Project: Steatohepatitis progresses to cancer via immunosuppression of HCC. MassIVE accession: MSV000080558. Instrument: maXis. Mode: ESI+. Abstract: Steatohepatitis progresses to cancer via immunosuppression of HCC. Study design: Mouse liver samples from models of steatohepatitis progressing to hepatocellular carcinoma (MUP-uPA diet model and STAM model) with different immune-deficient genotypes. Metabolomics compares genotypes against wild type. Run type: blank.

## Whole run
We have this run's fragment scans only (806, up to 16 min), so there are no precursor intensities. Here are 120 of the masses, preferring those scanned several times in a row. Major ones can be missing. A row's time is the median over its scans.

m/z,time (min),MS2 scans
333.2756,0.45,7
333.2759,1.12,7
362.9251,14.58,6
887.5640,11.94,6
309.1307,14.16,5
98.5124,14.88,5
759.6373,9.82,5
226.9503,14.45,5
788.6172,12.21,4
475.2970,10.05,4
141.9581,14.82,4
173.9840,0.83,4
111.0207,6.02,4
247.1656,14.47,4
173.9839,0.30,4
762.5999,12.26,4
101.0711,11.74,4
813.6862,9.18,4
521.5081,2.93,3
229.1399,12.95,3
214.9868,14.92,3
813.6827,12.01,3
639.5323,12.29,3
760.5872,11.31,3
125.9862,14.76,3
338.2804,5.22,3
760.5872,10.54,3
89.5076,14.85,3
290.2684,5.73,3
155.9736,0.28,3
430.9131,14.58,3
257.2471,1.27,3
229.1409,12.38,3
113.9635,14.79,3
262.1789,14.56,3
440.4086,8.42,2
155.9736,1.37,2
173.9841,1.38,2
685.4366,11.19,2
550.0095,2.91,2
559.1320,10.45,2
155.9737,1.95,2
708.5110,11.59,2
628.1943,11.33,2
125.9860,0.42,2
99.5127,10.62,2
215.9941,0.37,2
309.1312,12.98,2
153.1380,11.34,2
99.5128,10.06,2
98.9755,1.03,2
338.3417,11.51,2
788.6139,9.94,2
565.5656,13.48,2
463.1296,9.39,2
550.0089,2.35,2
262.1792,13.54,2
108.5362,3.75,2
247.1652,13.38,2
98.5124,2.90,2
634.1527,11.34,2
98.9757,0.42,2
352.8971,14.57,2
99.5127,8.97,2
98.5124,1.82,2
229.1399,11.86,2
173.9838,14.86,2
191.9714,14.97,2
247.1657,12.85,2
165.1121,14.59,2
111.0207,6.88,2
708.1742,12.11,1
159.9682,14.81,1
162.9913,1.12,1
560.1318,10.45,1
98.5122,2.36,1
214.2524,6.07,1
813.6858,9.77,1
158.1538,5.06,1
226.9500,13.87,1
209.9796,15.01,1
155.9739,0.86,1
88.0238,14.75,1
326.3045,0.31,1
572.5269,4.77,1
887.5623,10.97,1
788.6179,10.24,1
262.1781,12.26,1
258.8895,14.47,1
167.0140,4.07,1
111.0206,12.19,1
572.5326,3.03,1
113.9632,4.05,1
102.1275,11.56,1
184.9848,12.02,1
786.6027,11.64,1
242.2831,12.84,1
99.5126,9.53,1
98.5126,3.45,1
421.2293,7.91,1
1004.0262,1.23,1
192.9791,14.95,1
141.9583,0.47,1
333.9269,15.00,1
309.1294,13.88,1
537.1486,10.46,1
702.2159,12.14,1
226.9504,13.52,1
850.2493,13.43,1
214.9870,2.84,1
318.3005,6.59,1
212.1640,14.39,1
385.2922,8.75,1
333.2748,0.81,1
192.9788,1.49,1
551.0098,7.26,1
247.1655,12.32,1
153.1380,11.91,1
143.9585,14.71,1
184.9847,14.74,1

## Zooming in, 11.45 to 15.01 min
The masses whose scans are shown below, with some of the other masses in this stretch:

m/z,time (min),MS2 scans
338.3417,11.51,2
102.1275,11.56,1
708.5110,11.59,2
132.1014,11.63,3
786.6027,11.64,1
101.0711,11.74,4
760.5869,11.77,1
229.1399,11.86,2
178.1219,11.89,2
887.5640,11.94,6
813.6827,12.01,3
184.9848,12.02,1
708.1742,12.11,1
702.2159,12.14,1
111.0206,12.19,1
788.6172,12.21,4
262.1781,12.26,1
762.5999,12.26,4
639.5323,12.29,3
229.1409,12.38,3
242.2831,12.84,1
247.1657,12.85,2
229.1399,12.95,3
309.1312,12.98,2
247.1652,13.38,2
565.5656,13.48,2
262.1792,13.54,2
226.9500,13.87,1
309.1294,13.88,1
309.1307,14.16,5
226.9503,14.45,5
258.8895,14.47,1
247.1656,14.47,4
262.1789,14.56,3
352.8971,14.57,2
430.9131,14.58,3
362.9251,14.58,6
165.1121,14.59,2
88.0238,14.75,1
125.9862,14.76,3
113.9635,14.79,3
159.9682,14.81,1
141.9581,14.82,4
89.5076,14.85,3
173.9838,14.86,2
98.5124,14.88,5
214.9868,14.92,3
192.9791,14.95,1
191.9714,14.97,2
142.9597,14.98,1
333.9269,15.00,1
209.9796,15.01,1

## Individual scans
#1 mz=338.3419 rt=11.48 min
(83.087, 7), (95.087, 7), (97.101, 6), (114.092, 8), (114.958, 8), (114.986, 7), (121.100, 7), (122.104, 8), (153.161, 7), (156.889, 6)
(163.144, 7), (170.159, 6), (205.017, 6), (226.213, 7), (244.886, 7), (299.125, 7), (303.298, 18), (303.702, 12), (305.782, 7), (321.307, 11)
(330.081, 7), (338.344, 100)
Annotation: Composition C22H44NO+; not identified further. A better scan would help confirm this.

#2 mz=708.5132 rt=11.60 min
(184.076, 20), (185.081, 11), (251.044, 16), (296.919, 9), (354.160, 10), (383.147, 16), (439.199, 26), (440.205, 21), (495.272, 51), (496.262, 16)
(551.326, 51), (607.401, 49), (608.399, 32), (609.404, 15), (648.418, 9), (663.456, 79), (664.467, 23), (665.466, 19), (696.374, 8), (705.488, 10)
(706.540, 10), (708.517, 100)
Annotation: Precursor loses C2H7N to 663.456. Ranked ion formulas (unconfirmed): C37H75NO9P+, score 0.12.

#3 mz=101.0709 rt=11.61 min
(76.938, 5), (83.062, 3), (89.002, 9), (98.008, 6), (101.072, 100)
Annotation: Tentative composition C4H9N2O+. A better scan would help confirm this.

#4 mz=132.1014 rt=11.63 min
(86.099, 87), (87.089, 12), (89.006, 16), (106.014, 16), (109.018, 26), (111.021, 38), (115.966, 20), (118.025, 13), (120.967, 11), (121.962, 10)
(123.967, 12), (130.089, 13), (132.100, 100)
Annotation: Tentative composition C6H14NO2+.

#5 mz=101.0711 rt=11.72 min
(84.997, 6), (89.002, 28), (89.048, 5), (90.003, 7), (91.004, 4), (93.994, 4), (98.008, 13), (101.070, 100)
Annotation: Ion C4H9N2O+, likely [M+H]+ of C4H8N2O; structure open.

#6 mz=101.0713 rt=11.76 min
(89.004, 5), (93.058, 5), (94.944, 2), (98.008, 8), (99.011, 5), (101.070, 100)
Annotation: Tentative composition C4H9N2O+. A better scan would help confirm this.

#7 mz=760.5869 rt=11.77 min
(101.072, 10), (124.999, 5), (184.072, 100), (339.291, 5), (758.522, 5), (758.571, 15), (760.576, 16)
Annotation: phosphatidylcholine; PC 34:1; C42H82NO8P; [M+H]+.

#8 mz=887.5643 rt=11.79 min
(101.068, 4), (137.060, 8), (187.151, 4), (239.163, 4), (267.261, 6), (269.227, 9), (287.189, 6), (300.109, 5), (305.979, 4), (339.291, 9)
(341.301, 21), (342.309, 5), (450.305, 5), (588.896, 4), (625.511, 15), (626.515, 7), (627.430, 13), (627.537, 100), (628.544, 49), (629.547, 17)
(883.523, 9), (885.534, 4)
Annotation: Probably PI 38:4, C47H83O13P, as [M+H]+.

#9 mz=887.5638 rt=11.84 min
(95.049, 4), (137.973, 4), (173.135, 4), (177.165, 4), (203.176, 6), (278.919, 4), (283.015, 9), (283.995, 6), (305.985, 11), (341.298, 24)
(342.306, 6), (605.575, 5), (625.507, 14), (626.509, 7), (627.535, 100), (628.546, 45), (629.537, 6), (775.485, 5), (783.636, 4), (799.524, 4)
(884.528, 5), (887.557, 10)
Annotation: Ion C47H84O13P+, likely [M+H]+ of C47H83O13P; structure open.

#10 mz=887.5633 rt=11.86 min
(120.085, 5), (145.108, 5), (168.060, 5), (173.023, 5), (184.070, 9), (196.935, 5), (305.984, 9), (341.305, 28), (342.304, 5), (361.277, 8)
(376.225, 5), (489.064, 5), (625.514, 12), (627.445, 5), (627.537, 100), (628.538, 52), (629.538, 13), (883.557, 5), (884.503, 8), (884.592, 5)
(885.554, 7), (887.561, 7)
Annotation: Probably PI 38:4, C47H83O13P, as [M+H]+.

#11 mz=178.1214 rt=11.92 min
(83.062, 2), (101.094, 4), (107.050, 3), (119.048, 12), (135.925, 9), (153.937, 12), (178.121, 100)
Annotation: Precursor loses C3H9N to 119.048. Composition C11H16NO+; not identified further.

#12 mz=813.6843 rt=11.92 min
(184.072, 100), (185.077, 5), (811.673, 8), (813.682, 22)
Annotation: sphingomyelin; SM 42:2;O2; C47H93N2O6P; [M+H]+.

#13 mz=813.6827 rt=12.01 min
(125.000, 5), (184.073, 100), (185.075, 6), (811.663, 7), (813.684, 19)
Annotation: Lipid: SM 42:2;O2 (C47H93N2O6P, [M+H]+). Only the total of carbons and double bonds is known.

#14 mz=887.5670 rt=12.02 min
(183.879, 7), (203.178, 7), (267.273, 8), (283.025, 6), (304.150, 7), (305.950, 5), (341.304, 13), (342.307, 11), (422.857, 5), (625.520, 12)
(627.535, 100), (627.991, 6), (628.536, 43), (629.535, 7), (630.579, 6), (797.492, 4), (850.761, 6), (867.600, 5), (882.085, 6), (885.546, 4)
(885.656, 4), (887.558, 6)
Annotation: Probably PI 38:4, C47H83O13P, as [M+H]+.

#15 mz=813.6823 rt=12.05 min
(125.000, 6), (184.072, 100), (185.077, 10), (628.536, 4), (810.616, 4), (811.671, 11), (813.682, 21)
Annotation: SM 42:2;O2, C47H93N2O6P, [M+H]+; sphingomyelin by its class-specific fragments.

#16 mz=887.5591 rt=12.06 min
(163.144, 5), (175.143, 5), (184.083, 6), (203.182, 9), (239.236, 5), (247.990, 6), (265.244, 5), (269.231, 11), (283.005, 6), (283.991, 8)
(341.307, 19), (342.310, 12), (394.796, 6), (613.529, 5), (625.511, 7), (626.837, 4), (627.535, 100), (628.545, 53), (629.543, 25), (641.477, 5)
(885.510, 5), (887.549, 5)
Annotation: Probably PI 38:4, C47H83O13P, as [M+H]+.

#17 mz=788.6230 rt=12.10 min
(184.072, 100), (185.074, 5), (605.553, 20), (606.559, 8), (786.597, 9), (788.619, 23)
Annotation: Fragment formulas: 605.553 C39H73O4+, 184.072 C5H15NO4P+. Ion C44H87NO8P+, likely [M+H]+ of C44H86NO8P; structure open.

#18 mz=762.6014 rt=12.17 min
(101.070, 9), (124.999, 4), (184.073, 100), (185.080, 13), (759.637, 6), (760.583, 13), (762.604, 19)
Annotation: PC 34:0, C42H84NO8P, [M+H]+; phosphatidylcholine by its class-specific fragments.

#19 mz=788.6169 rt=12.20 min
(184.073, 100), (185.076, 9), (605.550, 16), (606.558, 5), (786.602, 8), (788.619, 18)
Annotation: Peaks explained: 605.550 C39H73O4+, 184.073 C5H15NO4P+. phosphatidylcholine; PC 36:1; C44H86NO8P; [M+H]+.

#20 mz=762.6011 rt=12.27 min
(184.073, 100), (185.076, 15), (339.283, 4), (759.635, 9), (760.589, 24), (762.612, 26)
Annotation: Level 3: PC 34:0 | C42H84NO8P | [M+H]+.

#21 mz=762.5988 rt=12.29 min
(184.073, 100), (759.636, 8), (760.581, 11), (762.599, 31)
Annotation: phosphatidylcholine; PC 34:0; C42H84NO8P; [M+H]+.

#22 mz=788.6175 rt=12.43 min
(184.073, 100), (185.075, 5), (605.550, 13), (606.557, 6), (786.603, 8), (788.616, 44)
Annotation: Assigned ions: 605.550 C39H73O4+, 184.073 C5H15NO4P+. Lipid: PC 36:1 (C44H86NO8P, [M+H]+). Only the total of carbons and double bonds is known.

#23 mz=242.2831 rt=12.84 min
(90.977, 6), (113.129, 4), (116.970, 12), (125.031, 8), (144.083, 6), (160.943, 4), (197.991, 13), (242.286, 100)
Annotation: Tentative composition C16H36N+. A better scan would help confirm this.

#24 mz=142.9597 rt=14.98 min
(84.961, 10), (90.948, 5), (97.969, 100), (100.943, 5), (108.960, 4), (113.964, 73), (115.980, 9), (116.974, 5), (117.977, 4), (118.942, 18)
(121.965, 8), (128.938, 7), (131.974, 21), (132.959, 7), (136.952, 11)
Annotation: Reads as inorganic or metal-containing ion.

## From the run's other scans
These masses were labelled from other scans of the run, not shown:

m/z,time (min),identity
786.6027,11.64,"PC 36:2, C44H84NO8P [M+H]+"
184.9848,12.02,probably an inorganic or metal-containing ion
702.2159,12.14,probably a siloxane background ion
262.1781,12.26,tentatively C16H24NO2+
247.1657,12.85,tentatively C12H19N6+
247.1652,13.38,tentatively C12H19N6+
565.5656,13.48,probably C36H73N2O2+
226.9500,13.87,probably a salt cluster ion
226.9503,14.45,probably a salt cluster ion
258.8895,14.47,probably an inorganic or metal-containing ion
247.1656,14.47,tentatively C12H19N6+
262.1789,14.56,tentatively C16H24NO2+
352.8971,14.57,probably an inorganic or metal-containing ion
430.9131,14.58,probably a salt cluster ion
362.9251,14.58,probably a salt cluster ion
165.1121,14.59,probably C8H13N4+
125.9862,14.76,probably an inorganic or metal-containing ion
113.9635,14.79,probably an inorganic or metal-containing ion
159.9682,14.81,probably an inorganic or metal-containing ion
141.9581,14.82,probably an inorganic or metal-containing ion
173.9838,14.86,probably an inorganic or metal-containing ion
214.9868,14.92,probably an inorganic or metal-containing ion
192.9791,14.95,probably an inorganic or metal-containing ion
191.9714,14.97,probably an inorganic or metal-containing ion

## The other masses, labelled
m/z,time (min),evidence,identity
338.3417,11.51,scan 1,probably C22H44NO+
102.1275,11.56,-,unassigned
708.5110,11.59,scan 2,unassigned
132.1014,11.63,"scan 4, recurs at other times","tentatively C6H14NO2+ (perhaps background, or a peak's tail)"
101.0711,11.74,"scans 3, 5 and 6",probably C4H8N2O [M+H]+
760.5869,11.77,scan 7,"PC 34:1, C42H82NO8P [M+H]+"
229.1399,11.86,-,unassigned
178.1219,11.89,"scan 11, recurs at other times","probably C11H16NO+ (perhaps background, or a peak's tail)"
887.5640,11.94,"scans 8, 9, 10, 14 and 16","likely PI 38:4, C47H83O13P [M+H]+"
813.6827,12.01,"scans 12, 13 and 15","SM 42:2;O2, C47H93N2O6P [M+H]+"
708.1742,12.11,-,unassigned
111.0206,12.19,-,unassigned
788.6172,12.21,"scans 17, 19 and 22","PC 36:1, C44H86NO8P [M+H]+"
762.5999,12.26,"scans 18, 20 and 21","PC 34:0, C42H84NO8P [M+H]+"
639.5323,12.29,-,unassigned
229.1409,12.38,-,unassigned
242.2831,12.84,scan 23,tentatively C16H36N+
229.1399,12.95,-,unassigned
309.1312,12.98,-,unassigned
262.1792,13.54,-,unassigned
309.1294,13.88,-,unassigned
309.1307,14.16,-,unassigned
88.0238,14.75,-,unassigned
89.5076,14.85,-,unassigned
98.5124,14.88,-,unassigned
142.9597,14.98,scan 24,probably an inorganic or metal-containing ion
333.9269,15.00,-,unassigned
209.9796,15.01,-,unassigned